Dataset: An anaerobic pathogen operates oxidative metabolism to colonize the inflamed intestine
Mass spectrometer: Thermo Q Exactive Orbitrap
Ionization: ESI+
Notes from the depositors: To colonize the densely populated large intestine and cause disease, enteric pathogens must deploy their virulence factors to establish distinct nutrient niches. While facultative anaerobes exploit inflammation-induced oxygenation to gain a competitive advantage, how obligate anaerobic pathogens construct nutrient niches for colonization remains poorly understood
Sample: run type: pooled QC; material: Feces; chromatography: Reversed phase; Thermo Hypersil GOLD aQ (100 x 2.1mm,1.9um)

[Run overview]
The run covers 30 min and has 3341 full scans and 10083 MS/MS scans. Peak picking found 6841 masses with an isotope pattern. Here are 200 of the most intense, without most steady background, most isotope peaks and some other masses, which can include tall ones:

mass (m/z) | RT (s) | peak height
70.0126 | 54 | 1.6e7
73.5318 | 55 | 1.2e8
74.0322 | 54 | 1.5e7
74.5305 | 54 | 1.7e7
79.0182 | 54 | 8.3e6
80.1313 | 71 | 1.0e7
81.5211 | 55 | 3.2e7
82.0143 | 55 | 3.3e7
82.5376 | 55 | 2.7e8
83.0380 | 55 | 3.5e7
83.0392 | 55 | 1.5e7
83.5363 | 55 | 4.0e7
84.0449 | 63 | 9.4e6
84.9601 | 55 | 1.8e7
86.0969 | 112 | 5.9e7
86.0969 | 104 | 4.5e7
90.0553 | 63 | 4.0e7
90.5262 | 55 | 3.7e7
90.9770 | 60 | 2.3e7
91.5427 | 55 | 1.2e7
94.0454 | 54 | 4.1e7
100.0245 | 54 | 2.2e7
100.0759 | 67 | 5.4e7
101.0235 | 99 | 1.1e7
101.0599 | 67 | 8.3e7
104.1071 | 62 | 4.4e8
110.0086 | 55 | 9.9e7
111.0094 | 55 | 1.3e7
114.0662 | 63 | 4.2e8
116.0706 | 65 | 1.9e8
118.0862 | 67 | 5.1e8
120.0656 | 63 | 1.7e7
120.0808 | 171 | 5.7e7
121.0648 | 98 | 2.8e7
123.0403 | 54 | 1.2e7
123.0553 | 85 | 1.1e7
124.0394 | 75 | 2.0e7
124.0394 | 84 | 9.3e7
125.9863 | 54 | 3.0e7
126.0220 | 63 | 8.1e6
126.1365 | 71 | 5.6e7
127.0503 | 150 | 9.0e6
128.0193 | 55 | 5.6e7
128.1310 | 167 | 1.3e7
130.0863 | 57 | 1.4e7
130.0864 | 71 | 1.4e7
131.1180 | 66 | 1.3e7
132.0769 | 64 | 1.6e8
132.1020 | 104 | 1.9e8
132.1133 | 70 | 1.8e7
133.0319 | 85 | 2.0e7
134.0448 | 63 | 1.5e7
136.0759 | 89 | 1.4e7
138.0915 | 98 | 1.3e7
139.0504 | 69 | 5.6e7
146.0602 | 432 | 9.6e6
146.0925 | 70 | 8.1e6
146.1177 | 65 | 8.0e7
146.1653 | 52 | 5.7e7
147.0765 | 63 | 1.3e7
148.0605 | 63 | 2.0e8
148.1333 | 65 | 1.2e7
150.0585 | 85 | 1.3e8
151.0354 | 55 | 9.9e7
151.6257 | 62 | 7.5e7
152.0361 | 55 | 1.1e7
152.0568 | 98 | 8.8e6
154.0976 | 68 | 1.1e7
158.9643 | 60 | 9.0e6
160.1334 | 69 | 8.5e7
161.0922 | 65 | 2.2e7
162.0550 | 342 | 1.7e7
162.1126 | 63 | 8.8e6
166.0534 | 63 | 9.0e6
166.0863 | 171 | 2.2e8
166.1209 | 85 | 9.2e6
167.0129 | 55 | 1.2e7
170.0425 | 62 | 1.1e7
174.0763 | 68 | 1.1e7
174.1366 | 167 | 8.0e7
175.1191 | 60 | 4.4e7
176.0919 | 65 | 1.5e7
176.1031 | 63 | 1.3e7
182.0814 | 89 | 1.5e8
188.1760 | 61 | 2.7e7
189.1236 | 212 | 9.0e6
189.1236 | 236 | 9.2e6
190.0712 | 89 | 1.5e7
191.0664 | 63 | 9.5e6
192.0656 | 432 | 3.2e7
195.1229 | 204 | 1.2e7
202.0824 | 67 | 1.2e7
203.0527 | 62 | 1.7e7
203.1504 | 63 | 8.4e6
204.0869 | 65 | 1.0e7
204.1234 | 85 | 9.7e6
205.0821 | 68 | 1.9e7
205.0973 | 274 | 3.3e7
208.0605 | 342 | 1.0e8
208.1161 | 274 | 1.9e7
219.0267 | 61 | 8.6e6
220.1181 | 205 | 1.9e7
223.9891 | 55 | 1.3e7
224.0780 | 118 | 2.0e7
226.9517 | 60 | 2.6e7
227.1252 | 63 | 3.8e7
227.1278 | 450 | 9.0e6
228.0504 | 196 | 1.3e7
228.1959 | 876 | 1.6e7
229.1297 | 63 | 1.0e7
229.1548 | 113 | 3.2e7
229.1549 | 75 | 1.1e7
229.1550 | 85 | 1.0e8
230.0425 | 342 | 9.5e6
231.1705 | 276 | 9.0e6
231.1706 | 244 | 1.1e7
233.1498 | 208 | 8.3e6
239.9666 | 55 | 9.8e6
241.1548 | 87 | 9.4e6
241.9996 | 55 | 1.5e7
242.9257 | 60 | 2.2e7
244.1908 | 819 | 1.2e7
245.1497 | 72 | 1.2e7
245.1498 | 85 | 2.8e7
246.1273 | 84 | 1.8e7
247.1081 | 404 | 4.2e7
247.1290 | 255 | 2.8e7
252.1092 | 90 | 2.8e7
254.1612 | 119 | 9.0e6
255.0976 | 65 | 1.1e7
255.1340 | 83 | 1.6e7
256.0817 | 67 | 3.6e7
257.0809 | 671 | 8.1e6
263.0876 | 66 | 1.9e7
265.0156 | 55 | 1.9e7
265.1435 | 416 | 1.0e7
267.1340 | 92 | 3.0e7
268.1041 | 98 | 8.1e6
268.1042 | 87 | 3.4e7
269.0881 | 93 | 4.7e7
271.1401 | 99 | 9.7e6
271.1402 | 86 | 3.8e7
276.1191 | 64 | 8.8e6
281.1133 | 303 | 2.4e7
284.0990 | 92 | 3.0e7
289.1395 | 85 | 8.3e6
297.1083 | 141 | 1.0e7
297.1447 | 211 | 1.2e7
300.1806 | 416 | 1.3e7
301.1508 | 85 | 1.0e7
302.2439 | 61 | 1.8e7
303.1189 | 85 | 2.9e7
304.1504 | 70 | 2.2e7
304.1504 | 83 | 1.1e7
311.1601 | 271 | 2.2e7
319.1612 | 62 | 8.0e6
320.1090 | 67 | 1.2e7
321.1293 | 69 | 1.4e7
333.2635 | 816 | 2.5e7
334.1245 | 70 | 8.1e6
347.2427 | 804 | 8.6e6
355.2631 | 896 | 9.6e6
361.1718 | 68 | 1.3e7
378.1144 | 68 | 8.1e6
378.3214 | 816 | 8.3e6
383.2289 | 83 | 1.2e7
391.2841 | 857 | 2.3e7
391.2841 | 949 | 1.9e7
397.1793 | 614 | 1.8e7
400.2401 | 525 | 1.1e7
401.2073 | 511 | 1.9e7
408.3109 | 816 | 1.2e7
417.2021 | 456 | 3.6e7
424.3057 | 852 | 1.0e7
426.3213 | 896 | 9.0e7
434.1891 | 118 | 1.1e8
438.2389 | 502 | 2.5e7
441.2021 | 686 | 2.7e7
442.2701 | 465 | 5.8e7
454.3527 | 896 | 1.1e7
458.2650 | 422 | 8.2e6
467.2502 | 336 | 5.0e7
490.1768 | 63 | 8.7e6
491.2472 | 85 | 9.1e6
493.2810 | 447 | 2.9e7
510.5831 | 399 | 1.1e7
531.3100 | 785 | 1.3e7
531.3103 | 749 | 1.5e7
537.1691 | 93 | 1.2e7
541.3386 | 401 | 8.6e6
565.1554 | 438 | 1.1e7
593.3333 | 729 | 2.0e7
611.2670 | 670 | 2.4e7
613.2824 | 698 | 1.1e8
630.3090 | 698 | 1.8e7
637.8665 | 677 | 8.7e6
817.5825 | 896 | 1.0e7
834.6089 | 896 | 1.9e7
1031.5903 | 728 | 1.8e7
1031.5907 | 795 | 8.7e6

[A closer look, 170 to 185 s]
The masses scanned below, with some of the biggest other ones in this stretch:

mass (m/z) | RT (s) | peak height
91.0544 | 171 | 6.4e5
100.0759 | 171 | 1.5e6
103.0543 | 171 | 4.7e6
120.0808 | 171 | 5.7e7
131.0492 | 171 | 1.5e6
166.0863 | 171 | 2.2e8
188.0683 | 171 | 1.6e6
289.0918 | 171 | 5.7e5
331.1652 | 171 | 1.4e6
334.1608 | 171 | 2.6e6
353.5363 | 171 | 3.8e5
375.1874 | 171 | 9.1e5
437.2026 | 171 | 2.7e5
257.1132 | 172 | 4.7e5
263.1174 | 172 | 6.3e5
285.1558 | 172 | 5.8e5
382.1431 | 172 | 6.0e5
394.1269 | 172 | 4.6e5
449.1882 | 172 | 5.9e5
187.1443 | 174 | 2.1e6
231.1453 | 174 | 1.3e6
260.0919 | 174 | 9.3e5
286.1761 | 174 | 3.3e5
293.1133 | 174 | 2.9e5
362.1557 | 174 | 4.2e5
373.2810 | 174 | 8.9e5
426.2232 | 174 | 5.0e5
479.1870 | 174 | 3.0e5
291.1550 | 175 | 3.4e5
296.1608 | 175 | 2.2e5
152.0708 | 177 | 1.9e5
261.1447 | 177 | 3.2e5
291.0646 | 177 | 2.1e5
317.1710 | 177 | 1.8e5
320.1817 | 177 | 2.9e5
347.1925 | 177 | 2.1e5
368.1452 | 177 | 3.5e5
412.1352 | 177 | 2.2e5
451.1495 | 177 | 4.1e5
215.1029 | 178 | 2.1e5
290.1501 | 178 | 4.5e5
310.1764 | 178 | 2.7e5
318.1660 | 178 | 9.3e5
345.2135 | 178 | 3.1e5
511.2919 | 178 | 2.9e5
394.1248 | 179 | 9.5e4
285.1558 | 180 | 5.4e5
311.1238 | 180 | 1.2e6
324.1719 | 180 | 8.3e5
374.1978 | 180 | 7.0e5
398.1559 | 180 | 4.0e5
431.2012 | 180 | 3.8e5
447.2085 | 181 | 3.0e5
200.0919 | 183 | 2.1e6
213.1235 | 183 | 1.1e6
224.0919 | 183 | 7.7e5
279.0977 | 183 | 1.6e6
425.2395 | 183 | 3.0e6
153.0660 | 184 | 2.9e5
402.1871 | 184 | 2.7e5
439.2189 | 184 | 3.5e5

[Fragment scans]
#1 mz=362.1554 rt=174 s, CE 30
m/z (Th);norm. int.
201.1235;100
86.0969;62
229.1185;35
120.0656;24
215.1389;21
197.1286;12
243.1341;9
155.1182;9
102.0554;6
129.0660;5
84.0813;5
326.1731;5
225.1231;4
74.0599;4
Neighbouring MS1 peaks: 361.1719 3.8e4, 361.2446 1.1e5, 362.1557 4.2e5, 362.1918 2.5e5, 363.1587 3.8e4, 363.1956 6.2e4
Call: Ion C14H24N3O8+, likely [M+H]+ of C14H23N3O8; structure open.
Chance of each structure for C14H23N3O8 [M+H]+:
- Asp-Ile-Asp, CCC(C)C(NC(=O)C(N)CC(=O)O)C(=O)NC(CC(=O)O)C(=O)O (0.10)
- Asp-Leu-Asp, CC(C)CC(NC(=O)C(N)CC(=O)O)C(=O)NC(CC(=O)O)C(=O)O (0.08)
- CC(C)CC(NC(=O)CC(N)C(=O)O)C(=O)NC(CC(=O)O)C(=O)O (in silico) (0.04)
- none of these (0.78)
Peak formulas, by exact mass:
- 74.0599 = C3H8NO+
- 84.0813 = C5H10N+
- 86.0969 = C5H12N+
- 102.0554 = C4H8NO2+
- 120.0656 = C4H10NO3+
- 129.0660 = C5H9N2O2+
- 155.1182 = C8H15N2O+
- 197.1286 = C10H17N2O2+
- 201.1235 = C9H17N2O3+
- 215.1389 = C10H19N2O3+
- 225.1231 = C11H17N2O3+
- 229.1185 = C10H17N2O4+
- 243.1341 = C11H19N2O4+

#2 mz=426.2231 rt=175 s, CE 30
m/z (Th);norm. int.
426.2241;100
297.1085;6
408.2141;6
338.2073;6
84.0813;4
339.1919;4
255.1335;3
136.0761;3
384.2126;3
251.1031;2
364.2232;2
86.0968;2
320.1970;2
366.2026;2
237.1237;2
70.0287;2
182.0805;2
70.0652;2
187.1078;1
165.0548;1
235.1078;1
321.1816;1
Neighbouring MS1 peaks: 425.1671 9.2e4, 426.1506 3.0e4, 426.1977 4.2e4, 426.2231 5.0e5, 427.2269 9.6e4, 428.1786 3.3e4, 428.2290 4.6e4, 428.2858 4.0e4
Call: Ion C20H32N3O7+, likely [M+H]+ of C20H31N3O7; structure open.
Peak formulas, by exact mass:
- 70.0287 = C3H4NO+
- 70.0652 = C4H8N+
- 84.0813 = C5H10N+
- 86.0968 = C5H12N+
- 136.0761 = C8H10NO+
- 165.0548 = C9H9O3+
- 182.0805 = C9H12NO3+
- 187.1078 = C8H15N2O3+
- 235.1078 = C12H15N2O3+
- 237.1237 = C12H17N2O3+
- 251.1031 = C12H15N2O4+
- 255.1335 = C12H19N2O4+
- 297.1085 = C13H17N2O6+
- 320.1970 = C17H26N3O3+
- 321.1816 = C17H25N2O4+
- 338.2073 = C17H28N3O4+
- 339.1919 = C17H27N2O5+
- 364.2232 = C19H30N3O4+
- 366.2026 = C18H28N3O5+
- 384.2126 = C18H30N3O6+
- 408.2141 = C20H30N3O6+
- 426.2241 = precursor

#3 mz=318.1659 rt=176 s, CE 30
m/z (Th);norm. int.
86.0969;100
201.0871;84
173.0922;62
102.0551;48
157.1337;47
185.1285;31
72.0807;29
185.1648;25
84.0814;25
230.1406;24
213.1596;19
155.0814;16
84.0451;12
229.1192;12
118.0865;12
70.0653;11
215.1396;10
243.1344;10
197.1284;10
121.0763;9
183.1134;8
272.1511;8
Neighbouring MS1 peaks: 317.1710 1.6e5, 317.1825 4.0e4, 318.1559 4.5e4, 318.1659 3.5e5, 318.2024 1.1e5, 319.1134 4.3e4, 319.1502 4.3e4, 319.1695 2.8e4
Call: Ion C13H24N3O6+, likely [M+H]+ of C13H23N3O6; structure open.
Chance of each structure for C13H23N3O6 [M+H]+:
- Ala-Glu-Val, CC(N)C(=O)NC(CCC(=O)O)C(=O)NC(C(=O)O)C(C)C (0.32)
- none of these (0.68)
Peak formulas, by exact mass:
- 70.0653 = C4H8N+
- 72.0807 = C4H10N+
- 84.0451 = C4H6NO+
- 84.0814 = C5H10N+
- 86.0969 = C5H12N+
- 102.0551 = C4H8NO2+
- 118.0865 = C5H12NO2+
- 121.0763 = C7H9N2+
- 155.0814 = C7H11N2O2+
- 157.1337 = C8H17N2O+
- 173.0922 = C7H13N2O3+
- 183.1134 = C9H15N2O2+
- 185.1285 = C9H17N2O2+
- 185.1648 = C10H21N2O+
- 197.1284 = C10H17N2O2+
- 201.0871 = C8H13N2O4+
- 213.1596 = C11H21N2O2+
- 215.1396 = C10H19N2O3+
- 229.1192 = C10H17N2O4+
- 243.1344 = C11H19N2O4+

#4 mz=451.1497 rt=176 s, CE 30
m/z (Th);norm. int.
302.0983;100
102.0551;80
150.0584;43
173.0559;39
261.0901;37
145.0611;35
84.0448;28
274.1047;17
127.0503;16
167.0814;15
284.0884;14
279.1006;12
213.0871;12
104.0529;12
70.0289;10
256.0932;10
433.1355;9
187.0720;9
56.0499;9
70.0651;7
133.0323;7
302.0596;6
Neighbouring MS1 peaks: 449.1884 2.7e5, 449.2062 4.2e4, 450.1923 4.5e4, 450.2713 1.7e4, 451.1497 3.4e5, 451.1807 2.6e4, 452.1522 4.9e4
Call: Ion C16H27N4O9S+, likely [M+H]+ of C16H26N4O9S; structure open. Likely class: Polypeptides.
Chance of each structure for C16H26N4O9S [M+H]+:
- CSCCC(NC(=O)C(CCC(=O)O)NC(=O)CNC(=O)C(N)CC(=O)O)C(=O)O (in silico) (0.13)
- none of these (0.87)
Peak formulas, by exact mass:
- 56.0499 = C3H6N+
- 70.0289 = C3H4NO+
- 70.0651 = C4H8N+
- 84.0448 = C4H6NO+
- 102.0551 = C4H8NO2+
- 104.0529 = C4H10NS+
- 127.0503 = C5H7N2O2+
- 133.0323 = C5H9O2S+
- 145.0611 = C5H9N2O3+
- 150.0584 = C5H12NO2S+
- 167.0814 = C8H11N2O2+
- 173.0559 = C6H9N2O4+
- 187.0720 = C7H11N2O4+
- 213.0871 = C9H13N2O4+
- 256.0932 = C10H14N3O5+
- 261.0901 = C10H17N2O4S+
- 274.1047 = C12H18O7+•
- 279.1006 = C10H19N2O5S+
- 284.0884 = C11H14N3O6+
- 302.0596 = C14H12N3O3S+
- 302.0983 = C11H16N3O7+

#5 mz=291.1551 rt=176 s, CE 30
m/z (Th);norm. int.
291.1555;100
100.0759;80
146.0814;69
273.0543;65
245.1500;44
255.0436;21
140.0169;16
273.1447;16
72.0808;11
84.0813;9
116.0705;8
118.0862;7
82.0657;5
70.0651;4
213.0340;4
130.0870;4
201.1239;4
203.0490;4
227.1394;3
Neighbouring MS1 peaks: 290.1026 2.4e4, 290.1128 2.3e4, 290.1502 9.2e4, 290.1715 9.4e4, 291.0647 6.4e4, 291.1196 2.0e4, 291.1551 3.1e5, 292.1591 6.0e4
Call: The ion is C12H23N2O6+. Likely class: Carboxylic acids and derivatives.
Peak formulas, by exact mass:
- 70.0651 = C4H8N+
- 72.0808 = C4H10N+
- 82.0657 = C5H8N+
- 84.0813 = C5H10N+
- 100.0759 = C5H10NO+
- 116.0705 = C5H10NO2+
- 118.0862 = C5H12NO2+
- 130.0870 = C6H12NO2+
- 146.0814 = C6H12NO3+
- 201.1239 = C9H17N2O3+
- 227.1394 = C11H19N2O3+
- 245.1500 = C11H21N2O4+
- 273.1447 = C12H21N2O5+
- 291.1555 = precursor

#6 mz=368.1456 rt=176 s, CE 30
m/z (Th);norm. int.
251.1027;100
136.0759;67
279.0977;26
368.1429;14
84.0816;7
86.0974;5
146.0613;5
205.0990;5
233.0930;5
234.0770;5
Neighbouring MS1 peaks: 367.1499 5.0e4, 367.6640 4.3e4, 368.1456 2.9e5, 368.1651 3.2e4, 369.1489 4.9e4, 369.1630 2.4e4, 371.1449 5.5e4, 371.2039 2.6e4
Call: Ion C16H22N3O7+, likely [M+H]+ of C16H21N3O7; structure open.
Chance of each structure for C16H21N3O7 [M+H]+:
- Asp-Tyr-Ala, CC(NC(=O)C(Cc1ccc(O)cc1)NC(=O)C(N)CC(=O)O)C(=O)O (0.44)
- none of these (0.56)
Peak formulas, by exact mass:
- 84.0816 = C5H10N+
- 86.0974 = C5H12N+
- 136.0759 = C8H10NO+
- 233.0930 = C12H13N2O3+
- 234.0770 = C12H12NO4+
- 251.1027 = C12H15N2O4+
- 279.0977 = C13H15N2O5+
- 368.1429 = precursor

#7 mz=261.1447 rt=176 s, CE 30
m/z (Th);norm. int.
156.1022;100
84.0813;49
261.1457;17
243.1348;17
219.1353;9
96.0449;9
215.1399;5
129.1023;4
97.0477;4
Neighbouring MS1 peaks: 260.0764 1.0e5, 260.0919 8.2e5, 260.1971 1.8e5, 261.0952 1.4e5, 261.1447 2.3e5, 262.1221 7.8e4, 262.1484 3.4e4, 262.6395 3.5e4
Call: Ion C11H21N2O5+, likely [M+H]+ of C11H20N2O5; structure open. Likely class: Carboxylic acids and derivatives.
Chance of each structure for C11H20N2O5 [M+H]+:
- CC(=O)NC(CCCCNC(=O)C(C)O)C(=O)O (in silico) (0.13)
- none of these (0.87)
Peak formulas, by exact mass:
- 84.0813 = C5H10N+
- 96.0449 = C5H6NO+
- 129.1023 = C6H13N2O+
- 156.1022 = C8H14NO2+
- 215.1399 = C10H19N2O3+
- 243.1348 = C11H19N2O4+
- 261.1457 = precursor

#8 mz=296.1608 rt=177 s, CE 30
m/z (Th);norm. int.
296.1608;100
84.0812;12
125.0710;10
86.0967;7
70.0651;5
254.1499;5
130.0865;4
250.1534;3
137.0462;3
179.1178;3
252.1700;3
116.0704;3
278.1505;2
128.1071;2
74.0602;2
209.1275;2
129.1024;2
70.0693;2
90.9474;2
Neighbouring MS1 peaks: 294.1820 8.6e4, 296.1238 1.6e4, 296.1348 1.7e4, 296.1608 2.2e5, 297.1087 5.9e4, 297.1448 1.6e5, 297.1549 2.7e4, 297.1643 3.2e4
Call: The ion is C14H22N3O4+. Likely class: Carboxylic acids and derivatives.
Peak formulas, by exact mass:
- 70.0651 = C4H8N+
- 74.0602 = C3H8NO+
- 84.0812 = C5H10N+
- 86.0967 = C5H12N+
- 116.0704 = C5H10NO2+
- 125.0710 = C6H9N2O+
- 128.1071 = C7H14NO+
- 129.1024 = C6H13N2O+
- 130.0865 = C6H12NO2+
- 179.1178 = C10H15N2O+
- 252.1700 = C13H22N3O2+
- 254.1499 = C12H20N3O3+
- 278.1505 = C14H20N3O3+
- 296.1608 = precursor

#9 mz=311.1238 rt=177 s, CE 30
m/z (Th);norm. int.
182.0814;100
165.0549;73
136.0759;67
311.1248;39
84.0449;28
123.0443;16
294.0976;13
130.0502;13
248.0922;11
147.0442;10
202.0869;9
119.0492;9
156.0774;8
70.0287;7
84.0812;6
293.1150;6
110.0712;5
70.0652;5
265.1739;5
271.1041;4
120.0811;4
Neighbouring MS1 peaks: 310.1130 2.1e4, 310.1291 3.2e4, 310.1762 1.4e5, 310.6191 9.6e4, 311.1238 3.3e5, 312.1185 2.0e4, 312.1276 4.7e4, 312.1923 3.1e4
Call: Glutamyltyrosine, C14H18N2O6, [M+H]+, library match (level 2). SMILES NC(CCC(=O)NC(Cc1ccc(O)cc1)C(=O)O)C(=O)O. Class: Organic acids and derivatives / Carboxylic acids and derivatives.
Peak formulas, by exact mass:
- 84.0449 = C4H6NO+
- 119.0492 = C8H7O+
- 123.0443 = C7H7O2+
- 130.0502 = C5H8NO3+ from *C(=O)CCC(N)C(=O)O
- 136.0759 = C8H10NO+ tyrosine immonium
- 147.0442 = C9H7O2+
- 165.0549 = C9H9O3+ from *C(Cc1ccc(O)cc1)C(=O)O
- 182.0814 = C9H12NO3+ from *NC(Cc1ccc(O)cc1)C(=O)O
- 202.0869 = C12H12NO2+
- 248.0922 = C13H14NO4+
- 294.0976 = C14H16NO6+
- 311.1248 = precursor

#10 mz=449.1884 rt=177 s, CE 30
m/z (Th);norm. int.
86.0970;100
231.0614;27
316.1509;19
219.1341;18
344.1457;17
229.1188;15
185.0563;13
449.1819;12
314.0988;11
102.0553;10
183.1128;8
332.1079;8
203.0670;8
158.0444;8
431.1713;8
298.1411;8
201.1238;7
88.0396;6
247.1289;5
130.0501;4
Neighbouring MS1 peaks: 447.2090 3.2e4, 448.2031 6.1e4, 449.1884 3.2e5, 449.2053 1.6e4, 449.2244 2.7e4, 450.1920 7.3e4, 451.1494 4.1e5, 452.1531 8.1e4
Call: Ion C17H29N4O10+, likely [M+H]+ of C17H28N4O10; structure open.
Peak formulas, by exact mass:
- 86.0970 = C5H12N+
- 88.0396 = C3H6NO2+
- 102.0553 = C4H8NO2+
- 130.0501 = C5H8NO3+
- 158.0444 = C6H8NO4+
- 183.1128 = C9H15N2O2+
- 185.0563 = C7H9N2O4+
- 201.1238 = C9H17N2O3+
- 203.0670 = C7H11N2O5+
- 219.1341 = C9H19N2O4+
- 229.1188 = C10H17N2O4+
- 231.0614 = C8H11N2O6+
- 247.1289 = C10H19N2O5+
- 314.0988 = C12H16N3O7+
- 316.1509 = C13H22N3O6+
- 344.1457 = C14H22N3O7+

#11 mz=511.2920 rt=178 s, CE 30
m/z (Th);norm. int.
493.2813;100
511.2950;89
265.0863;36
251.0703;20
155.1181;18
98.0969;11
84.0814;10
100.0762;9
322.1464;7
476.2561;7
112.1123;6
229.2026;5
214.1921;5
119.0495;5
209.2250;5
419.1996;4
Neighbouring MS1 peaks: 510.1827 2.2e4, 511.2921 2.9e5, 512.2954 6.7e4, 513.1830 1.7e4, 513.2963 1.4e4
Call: Ion C28H39N4O5+, likely [M+H]+ of C28H38N4O5; structure open.
Peak formulas, by exact mass:
- 84.0814 = C5H10N+
- 98.0969 = C6H12N+
- 100.0762 = C5H10NO+
- 112.1123 = C7H14N+
- 119.0495 = C8H7O+
- 155.1181 = C8H15N2O+
- 214.1921 = C11H24N3O+
- 229.2026 = C11H25N4O+
- 251.0703 = C16H11O3+
- 265.0863 = C17H13O3+
- 476.2561 = C28H34N3O4+
- 493.2813 = C28H37N4O4+
- 511.2950 = precursor

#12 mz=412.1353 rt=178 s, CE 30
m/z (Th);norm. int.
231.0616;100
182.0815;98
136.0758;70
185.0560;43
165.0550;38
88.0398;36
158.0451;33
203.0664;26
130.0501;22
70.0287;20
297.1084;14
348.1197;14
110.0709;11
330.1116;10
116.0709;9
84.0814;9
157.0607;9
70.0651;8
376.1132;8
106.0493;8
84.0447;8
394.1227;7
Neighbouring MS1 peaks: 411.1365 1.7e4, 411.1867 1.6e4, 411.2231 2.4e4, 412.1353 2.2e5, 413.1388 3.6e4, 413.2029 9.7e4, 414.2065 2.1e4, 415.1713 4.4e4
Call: Ion C17H22N3O9+, likely [M+H]+ of C17H21N3O9; structure open. Likely class: Polypeptides.
Chance of each structure for C17H21N3O9 [M+H]+:
- Asp-Asp-Tyr, NC(CC(=O)O)C(=O)NC(CC(=O)O)C(=O)NC(Cc1ccc(O)cc1)C(=O)O (0.48)
- none of these (0.52)
Peak formulas, by exact mass:
- 70.0287 = C3H4NO+
- 70.0651 = C4H8N+
- 84.0447 = C4H6NO+
- 84.0814 = C5H10N+
- 88.0398 = C3H6NO2+
- 106.0493 = C3H8NO3+
- 110.0709 = C5H8N3+
- 116.0709 = C5H10NO2+
- 130.0501 = C5H8NO3+
- 136.0758 = C8H10NO+
- 157.0607 = C6H9N2O3+
- 158.0451 = C6H8NO4+
- 165.0550 = C9H9O3+
- 182.0815 = C9H12NO3+
- 185.0560 = C7H9N2O4+
- 203.0664 = C7H11N2O5+
- 231.0616 = C8H11N2O6+
- 297.1084 = C13H17N2O6+
- 348.1197 = C16H18N3O6+
- 376.1132 = C17H18N3O7+

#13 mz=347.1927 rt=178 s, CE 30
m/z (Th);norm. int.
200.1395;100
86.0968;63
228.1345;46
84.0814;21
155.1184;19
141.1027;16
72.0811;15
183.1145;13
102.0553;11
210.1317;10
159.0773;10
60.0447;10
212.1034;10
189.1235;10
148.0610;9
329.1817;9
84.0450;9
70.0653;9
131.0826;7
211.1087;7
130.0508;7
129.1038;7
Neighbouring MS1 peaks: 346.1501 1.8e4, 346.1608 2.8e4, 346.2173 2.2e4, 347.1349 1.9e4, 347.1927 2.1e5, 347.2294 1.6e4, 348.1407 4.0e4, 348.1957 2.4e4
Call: Ion C14H27N4O6+, likely [M+H]+ of C14H26N4O6; structure open. Likely class: Polypeptides.
Chance of each structure for C14H26N4O6 [M+H]+:
- Asn-Ile-Thr, CCC(C)C(NC(=O)C(N)CC(N)=O)C(=O)NC(C(=O)O)C(C)O (0.06)
- Asn-Leu-Thr, CC(C)CC(NC(=O)C(N)CC(N)=O)C(=O)NC(C(=O)O)C(C)O (0.04)
- none of these (0.90)
Peak formulas, by exact mass:
- 60.0447 = C2H6NO+
- 70.0653 = C4H8N+
- 72.0811 = C4H10N+
- 84.0450 = C4H6NO+
- 84.0814 = C5H10N+
- 86.0968 = C5H12N+
- 102.0553 = C4H8NO2+
- 130.0508 = C5H8NO3+
- 131.0826 = C5H11N2O2+
- 141.1027 = C7H13N2O+
- 148.0610 = C5H10NO4+
- 155.1184 = C8H15N2O+
- 159.0773 = C6H11N2O3+
- 189.1235 = C8H17N2O3+
- 200.1395 = C9H18N3O2+
- 211.1087 = C10H15N2O3+
- 212.1034 = C9H14N3O3+
- 228.1345 = C10H18N3O3+
- 329.1817 = C14H25N4O5+

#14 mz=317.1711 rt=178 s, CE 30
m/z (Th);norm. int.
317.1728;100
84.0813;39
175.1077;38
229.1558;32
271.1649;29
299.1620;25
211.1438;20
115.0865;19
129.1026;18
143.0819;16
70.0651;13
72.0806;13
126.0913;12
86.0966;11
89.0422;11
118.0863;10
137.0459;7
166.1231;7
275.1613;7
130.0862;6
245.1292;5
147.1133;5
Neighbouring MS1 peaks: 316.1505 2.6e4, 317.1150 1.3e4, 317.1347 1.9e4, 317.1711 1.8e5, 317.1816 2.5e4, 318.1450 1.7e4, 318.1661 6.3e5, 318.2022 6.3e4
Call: Ion C14H25N2O6+, likely [M+H]+ of C14H24N2O6; structure open. Likely class: Carboxylic acids and derivatives.
Peak formulas, by exact mass:
- 70.0651 = C4H8N+
- 72.0806 = C4H10N+
- 84.0813 = C5H10N+
- 86.0966 = C5H12N+
- 115.0865 = C5H11N2O+
- 118.0863 = C5H12NO2+
- 126.0913 = C7H12NO+
- 129.1026 = C6H13N2O+
- 130.0862 = C6H12NO2+
- 143.0819 = C6H11N2O2+
- 147.1133 = C6H15N2O2+
- 166.1231 = C10H16NO+
- 175.1077 = C7H15N2O3+
- 211.1438 = C11H19N2O2+
- 229.1558 = C11H21N2O3+
- 245.1292 = C14H17N2O2+
- 271.1649 = C13H23N2O4+
- 275.1613 = C12H23N2O5+
- 317.1728 = precursor

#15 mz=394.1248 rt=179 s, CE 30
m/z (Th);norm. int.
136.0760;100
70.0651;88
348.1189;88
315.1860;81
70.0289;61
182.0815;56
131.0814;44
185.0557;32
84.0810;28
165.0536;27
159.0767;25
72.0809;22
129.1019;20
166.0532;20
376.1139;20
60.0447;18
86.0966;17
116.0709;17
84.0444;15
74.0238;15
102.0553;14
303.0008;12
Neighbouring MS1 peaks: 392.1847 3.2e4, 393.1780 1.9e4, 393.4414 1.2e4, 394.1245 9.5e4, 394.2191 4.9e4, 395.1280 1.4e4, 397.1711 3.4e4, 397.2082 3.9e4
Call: Tentative composition C17H20N3O8+.
Peak formulas, by exact mass:
- 60.0447 = C2H6NO+
- 70.0289 = C3H4NO+
- 70.0651 = C4H8N+
- 72.0809 = C4H10N+
- 74.0238 = C2H4NO2+
- 84.0444 = C4H6NO+
- 84.0810 = C5H10N+
- 86.0966 = C5H12N+
- 102.0553 = C4H8NO2+
- 116.0709 = C5H10NO2+
- 129.1019 = C6H13N2O+
- 131.0814 = C5H11N2O2+
- 136.0760 = C8H10NO+
- 159.0767 = C6H11N2O3+
- 165.0536 = C7H7N3O2+•
- 166.0532 = C11H6N2+•
- 182.0815 = C9H12NO3+
- 185.0557 = C7H9N2O4+
- 348.1189 = C16H18N3O6+
- 376.1139 = C17H18N3O7+

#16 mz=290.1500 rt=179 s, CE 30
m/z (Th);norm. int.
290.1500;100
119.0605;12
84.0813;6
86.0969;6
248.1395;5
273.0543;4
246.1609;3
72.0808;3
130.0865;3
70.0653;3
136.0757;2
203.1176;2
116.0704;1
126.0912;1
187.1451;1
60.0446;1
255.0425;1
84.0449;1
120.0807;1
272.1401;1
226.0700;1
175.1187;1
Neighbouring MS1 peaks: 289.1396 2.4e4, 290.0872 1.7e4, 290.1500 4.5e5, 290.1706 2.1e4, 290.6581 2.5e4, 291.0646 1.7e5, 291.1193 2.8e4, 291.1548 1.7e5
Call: Ion C15H20N3O3+, likely [M+H]+ of C15H19N3O3; structure open. Likely class: Carboxylic acids and derivatives.
Chance of each structure for C15H19N3O3 [M+H]+:
- CC(=O)NC(CCCCn1cnc2ccccc21)C(=O)O (in silico) (0.15)
- none of these (0.85)
Peak formulas, by exact mass:
- 60.0446 = C2H6NO+
- 70.0653 = C4H8N+
- 72.0808 = C4H10N+
- 84.0449 = C4H6NO+
- 84.0813 = C5H10N+
- 86.0969 = C5H12N+
- 116.0704 = C5H10NO2+
- 119.0605 = C7H7N2+
- 120.0807 = C8H10N+
- 126.0912 = C7H12NO+
- 130.0865 = C6H12NO2+
- 136.0757 = C8H10NO+
- 203.1176 = C12H15N2O+
- 246.1609 = C14H20N3O+
- 248.1395 = C13H18N3O2+
- 272.1401 = C15H18N3O2+
- 290.1500 = precursor

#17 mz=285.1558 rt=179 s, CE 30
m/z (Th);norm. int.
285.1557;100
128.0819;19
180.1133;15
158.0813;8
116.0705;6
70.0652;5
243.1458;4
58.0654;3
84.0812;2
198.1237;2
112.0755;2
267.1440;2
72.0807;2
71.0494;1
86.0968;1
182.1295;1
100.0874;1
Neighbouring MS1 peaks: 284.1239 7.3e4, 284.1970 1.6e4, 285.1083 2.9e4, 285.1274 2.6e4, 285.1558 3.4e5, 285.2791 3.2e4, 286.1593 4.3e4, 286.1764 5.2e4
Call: Ion C12H21N4O4+, likely [M+H]+ of C12H20N4O4; structure open. Likely class: Carboxylic acids and derivatives.
Peak formulas, by exact mass:
- 58.0654 = C3H8N+
- 70.0652 = C4H8N+
- 71.0494 = C4H7O+
- 72.0807 = C4H10N+
- 84.0812 = C5H10N+
- 86.0968 = C5H12N+
- 100.0874 = C4H10N3+
- 112.0755 = C6H10NO+
- 116.0705 = C5H10NO2+
- 128.0819 = C5H10N3O+
- 158.0813 = C7H12NO3+
- 180.1133 = C9H14N3O+
- 182.1295 = C9H16N3O+
- 198.1237 = C9H16N3O2+
- 243.1458 = C10H19N4O3+
- 285.1557 = precursor

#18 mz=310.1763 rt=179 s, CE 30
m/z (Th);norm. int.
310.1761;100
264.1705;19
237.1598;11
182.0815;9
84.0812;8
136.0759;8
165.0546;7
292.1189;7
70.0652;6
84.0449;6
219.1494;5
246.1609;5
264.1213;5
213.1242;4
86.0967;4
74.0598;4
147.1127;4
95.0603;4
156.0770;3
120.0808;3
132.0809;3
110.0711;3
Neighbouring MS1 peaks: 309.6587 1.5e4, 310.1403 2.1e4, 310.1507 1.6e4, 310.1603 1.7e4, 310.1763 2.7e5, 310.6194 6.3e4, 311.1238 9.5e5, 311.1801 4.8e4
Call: Ion C15H24N3O4+, likely [M+H]+ of C15H23N3O4; structure open.
Peak formulas, by exact mass:
- 70.0652 = C4H8N+
- 74.0598 = C3H8NO+
- 84.0449 = C4H6NO+
- 84.0812 = C5H10N+
- 86.0967 = C5H12N+
- 95.0603 = C5H7N2+
- 110.0711 = C5H8N3+
- 120.0808 = C8H10N+
- 132.0809 = C9H10N+
- 136.0759 = C8H10NO+
- 147.1127 = C6H15N2O2+
- 156.0770 = C6H10N3O2+
- 165.0546 = C9H9O3+
- 182.0815 = C9H12NO3+
- 213.1242 = C10H17N2O3+
- 219.1494 = C13H19N2O+
- 237.1598 = C13H21N2O2+
- 246.1609 = C14H20N3O+
- 264.1705 = C14H22N3O2+
- 310.1761 = precursor

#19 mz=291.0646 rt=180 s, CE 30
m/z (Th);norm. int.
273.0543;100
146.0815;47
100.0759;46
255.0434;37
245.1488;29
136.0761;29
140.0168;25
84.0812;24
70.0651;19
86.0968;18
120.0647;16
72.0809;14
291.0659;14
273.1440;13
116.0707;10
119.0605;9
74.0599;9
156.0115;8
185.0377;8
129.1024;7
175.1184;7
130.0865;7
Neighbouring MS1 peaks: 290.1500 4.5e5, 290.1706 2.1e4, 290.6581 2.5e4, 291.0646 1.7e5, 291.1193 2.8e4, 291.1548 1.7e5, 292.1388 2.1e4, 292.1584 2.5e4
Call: Tentative composition C10H15N2O6S+. The spectrum may be mixed.
Peak formulas, by exact mass:
- 70.0651 = C4H8N+
- 72.0809 = C4H10N+
- 74.0599 = C3H8NO+
- 84.0812 = C5H10N+
- 86.0968 = C5H12N+
- 100.0759 = C5H10NO+
- 116.0707 = C5H10NO2+
- 119.0605 = C7H7N2+
- 120.0647 = C4H10NO3+
- 129.1024 = C6H13N2O+
- 130.0865 = C6H12NO2+
- 136.0761 = C8H10NO+
- 140.0168 = C6H6NOS+
- 146.0815 = C6H12NO3+
- 156.0115 = C6H6NO2S+
- 185.0377 = C7H9N2O2S+
- 255.0434 = C10H11N2O4S+
- 273.0543 = C10H13N2O5S+
- 291.0659 = precursor

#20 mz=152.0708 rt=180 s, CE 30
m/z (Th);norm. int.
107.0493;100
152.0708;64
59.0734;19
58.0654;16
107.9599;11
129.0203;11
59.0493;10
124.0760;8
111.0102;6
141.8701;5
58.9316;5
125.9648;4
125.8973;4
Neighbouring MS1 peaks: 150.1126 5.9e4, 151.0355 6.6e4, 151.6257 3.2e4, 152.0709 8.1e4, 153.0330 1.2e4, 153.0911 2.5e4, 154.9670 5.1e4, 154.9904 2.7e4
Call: The ion is C8H10NO2+.
Peak formulas, by exact mass:
- 59.0493 = C3H7O+
- 107.0493 = C7H7O+
- 124.0760 = C7H10NO+
- 152.0708 = precursor

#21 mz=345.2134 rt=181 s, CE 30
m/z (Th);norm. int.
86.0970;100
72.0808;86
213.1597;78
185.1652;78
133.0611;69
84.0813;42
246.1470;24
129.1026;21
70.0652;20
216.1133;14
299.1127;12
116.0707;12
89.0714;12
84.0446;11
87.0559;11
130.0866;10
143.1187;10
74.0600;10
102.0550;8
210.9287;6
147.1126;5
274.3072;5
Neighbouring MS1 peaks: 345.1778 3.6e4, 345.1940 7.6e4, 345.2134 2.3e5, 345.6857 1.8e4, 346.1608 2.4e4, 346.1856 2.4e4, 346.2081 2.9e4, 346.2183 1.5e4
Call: Ion C15H29N4O5+, likely [M+H]+ of C15H28N4O5; structure open. Likely class: Polypeptides.
Chance of each structure for C15H28N4O5 [M+H]+:
- Val-Leu-Asn, CC(C)CC(NC(=O)C(N)C(C)C)C(=O)NC(CC(N)=O)C(=O)O (0.21)
- Val-Ile-Asn, CCC(C)C(NC(=O)C(N)C(C)C)C(=O)NC(CC(N)=O)C(=O)O (0.08)
- none of these (0.71)
Peak formulas, by exact mass:
- 70.0652 = C4H8N+
- 72.0808 = C4H10N+
- 74.0600 = C3H8NO+
- 84.0446 = C4H6NO+
- 84.0813 = C5H10N+
- 86.0970 = C5H12N+
- 87.0559 = C3H7N2O+
- 89.0714 = C3H9N2O+
- 102.0550 = C4H8NO2+
- 116.0707 = C5H10NO2+
- 129.1026 = C6H13N2O+
- 130.0866 = C6H12NO2+
- 133.0611 = C4H9N2O3+
- 143.1187 = C7H15N2O+
- 147.1126 = C6H15N2O2+
- 185.1652 = C10H21N2O+
- 213.1597 = C11H21N2O2+
- 216.1133 = C12H14N3O+

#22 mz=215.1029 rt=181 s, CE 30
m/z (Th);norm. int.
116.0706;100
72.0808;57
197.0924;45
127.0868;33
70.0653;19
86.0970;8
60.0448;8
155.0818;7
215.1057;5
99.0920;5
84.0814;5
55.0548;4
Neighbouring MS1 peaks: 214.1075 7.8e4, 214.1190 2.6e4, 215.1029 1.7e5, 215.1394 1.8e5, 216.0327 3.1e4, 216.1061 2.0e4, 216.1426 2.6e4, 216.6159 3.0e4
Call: Ion C9H15N2O4+, likely [M+H]+ of C9H14N2O4; structure open. Likely class: Carboxylic acids and derivatives.
Chance of each structure for C9H14N2O4 [M+H]+:
- Cairomycin A, CC(C)C1NC(=O)C(CC(=O)O)NC1=O (0.24)
- none of these (0.76)
Peak formulas, by exact mass:
- 55.0548 = C4H7+
- 60.0448 = C2H6NO+
- 70.0653 = C4H8N+
- 72.0808 = C4H10N+
- 84.0814 = C5H10N+
- 86.0970 = C5H12N+
- 99.0920 = C5H11N2+
- 116.0706 = C5H10NO2+
- 127.0868 = C6H11N2O+
- 155.0818 = C7H11N2O2+
- 197.0924 = C9H13N2O3+

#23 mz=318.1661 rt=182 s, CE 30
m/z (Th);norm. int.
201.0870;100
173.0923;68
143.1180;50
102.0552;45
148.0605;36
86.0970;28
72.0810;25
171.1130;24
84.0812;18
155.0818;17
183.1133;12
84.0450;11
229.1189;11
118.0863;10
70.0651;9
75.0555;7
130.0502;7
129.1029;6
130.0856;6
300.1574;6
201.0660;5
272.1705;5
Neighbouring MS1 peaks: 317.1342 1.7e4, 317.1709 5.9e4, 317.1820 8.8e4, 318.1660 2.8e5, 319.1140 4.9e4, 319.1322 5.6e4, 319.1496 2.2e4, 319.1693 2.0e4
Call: Ion C13H24N3O6+, likely [M+H]+ of C13H23N3O6; structure open.
Chance of each structure for C13H23N3O6 [M+H]+:
- Ala-Glu-Val, CC(N)C(=O)NC(CCC(=O)O)C(=O)NC(C(=O)O)C(C)C (0.32)
- none of these (0.68)
Peak formulas, by exact mass:
- 70.0651 = C4H8N+
- 72.0810 = C4H10N+
- 75.0555 = C2H7N2O+
- 84.0450 = C4H6NO+
- 84.0812 = C5H10N+
- 86.0970 = C5H12N+
- 102.0552 = C4H8NO2+
- 118.0863 = C5H12NO2+
- 129.1029 = C6H13N2O+
- 130.0502 = C5H8NO3+
- 130.0856 = C6H12NO2+
- 143.1180 = C7H15N2O+
- 148.0605 = C5H10NO4+
- 155.0818 = C7H11N2O2+
- 171.1130 = C8H15N2O2+
- 173.0923 = C7H13N2O3+
- 183.1133 = C9H15N2O2+
- 201.0660 = C11H9N2O2+
- 201.0870 = C8H13N2O4+
- 229.1189 = C10H17N2O4+

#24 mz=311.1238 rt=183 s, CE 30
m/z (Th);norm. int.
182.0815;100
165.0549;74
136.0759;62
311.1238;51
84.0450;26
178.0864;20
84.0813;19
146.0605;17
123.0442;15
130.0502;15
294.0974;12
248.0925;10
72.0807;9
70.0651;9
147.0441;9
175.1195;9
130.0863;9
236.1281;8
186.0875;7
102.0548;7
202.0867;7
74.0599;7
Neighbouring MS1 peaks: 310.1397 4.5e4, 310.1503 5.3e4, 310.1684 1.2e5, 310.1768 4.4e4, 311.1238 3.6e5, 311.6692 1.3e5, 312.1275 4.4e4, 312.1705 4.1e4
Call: Formula C14H18N2O6, ion [M+H]+. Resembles Glutamyltyrosine (NC(CCC(=O)NC(Cc1ccc(O)cc1)C(=O)O)C(=O)O) but not peak for peak; possibly an isomer. Belongs to Organic acids and derivatives / Carboxylic acids and derivatives.
Peak formulas, by exact mass:
- 84.0450 = C4H6NO+
- 102.0548 = C4H8NO2+
- 123.0442 = C7H7O2+
- 130.0502 = C5H8NO3+
- 136.0759 = C8H10NO+
- 147.0441 = C9H7O2+
- 165.0549 = C9H9O3+
- 182.0815 = C9H12NO3+
- 202.0867 = C12H12NO2+
- 248.0925 = C13H14NO4+
- 294.0974 = C14H16NO6+
- 311.1238 = precursor

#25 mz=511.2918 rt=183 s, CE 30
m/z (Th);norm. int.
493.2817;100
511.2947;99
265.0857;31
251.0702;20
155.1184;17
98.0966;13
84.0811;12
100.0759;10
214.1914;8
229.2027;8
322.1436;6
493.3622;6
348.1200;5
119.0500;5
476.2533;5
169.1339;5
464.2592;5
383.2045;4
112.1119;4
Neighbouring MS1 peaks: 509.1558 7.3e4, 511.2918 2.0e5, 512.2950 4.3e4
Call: Ion C28H39N4O5+, likely [M+H]+ of C28H38N4O5; structure open.
Peak formulas, by exact mass:
- 84.0811 = C5H10N+
- 98.0966 = C6H12N+
- 100.0759 = C5H10NO+
- 112.1119 = C7H14N+
- 119.0500 = C8H7O+
- 155.1184 = C8H15N2O+
- 169.1339 = C9H17N2O+
- 214.1914 = C11H24N3O+
- 229.2027 = C11H25N4O+
- 251.0702 = C16H11O3+
- 265.0857 = C17H13O3+
- 322.1436 = C20H20NO3+
- 476.2533 = C28H34N3O4+
- 493.2817 = C28H37N4O4+
- 511.2947 = precursor

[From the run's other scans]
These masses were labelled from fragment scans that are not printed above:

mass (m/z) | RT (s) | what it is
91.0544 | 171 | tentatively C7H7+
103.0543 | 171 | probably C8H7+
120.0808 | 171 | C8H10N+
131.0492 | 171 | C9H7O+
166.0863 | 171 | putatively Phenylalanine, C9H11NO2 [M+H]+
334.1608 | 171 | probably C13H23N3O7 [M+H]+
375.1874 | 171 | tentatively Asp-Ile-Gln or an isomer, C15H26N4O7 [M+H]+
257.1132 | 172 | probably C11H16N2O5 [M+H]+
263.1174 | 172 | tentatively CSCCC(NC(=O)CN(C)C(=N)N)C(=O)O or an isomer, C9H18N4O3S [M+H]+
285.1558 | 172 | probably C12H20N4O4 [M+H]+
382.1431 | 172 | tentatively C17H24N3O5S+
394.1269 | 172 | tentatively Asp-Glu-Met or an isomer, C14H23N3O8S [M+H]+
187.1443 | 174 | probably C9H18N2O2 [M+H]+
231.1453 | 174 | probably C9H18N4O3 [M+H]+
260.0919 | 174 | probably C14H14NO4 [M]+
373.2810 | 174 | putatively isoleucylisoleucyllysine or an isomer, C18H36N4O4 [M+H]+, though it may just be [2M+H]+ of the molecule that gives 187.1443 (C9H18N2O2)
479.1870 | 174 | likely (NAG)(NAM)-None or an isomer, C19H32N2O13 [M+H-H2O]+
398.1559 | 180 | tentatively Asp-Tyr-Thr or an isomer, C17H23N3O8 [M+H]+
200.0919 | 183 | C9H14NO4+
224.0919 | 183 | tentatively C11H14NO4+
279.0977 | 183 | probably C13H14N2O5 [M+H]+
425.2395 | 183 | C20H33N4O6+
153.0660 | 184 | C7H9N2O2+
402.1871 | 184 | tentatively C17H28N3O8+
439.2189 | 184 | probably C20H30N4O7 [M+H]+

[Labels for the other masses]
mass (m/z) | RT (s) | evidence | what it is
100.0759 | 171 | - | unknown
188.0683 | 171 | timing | probably [M+Na]+ of the molecule that gives 166.0863 (putatively Phenylalanine)
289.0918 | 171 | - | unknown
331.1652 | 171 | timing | probably [2M+H]+ of the molecule that gives 166.0863 (putatively Phenylalanine)
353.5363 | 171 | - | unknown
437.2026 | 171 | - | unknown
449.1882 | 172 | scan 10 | probably C17H28N4O10 [M+H]+
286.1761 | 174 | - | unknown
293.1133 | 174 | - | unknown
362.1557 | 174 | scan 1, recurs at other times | probably C14H23N3O8 [M+H]+ (perhaps background, or a peak's tail)
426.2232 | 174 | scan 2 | probably C20H31N3O7 [M+H]+
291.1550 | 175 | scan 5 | C12H23N2O6+
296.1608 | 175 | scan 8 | C14H22N3O4+
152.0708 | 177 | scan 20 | C8H10NO2+
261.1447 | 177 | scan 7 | probably C11H20N2O5 [M+H]+
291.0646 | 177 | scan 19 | tentatively C10H15N2O6S+ (the spectrum may be mixed)
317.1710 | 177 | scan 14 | probably C14H24N2O6 [M+H]+
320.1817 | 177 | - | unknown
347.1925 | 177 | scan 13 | probably C14H26N4O6 [M+H]+
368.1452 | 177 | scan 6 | probably C16H21N3O7 [M+H]+
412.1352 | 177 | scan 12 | probably C17H21N3O9 [M+H]+
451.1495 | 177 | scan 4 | probably C16H26N4O9S [M+H]+
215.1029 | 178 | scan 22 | probably C9H14N2O4 [M+H]+
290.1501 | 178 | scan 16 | probably C15H19N3O3 [M+H]+
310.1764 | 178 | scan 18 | probably C15H23N3O4 [M+H]+
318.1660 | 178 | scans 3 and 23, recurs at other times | probably C13H23N3O6 [M+H]+ (perhaps background, or a peak's tail)
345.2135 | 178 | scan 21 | probably C15H28N4O5 [M+H]+
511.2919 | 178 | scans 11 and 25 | probably C28H38N4O5 [M+H]+
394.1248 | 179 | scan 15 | tentatively C17H20N3O8+
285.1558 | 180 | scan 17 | probably C12H20N4O4 [M+H]+
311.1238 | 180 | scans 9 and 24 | putatively Glutamyltyrosine, C14H18N2O6 [M+H]+
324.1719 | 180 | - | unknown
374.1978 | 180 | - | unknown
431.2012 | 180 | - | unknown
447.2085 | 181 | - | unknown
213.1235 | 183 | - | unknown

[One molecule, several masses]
- At 171 s, 3 masses probably come from one molecule, putatively Phenylalanine (C9H11NO2): 166.0863 [M+H]+, 188.0683 [M+Na]+ and 331.1652 [2M+H]+.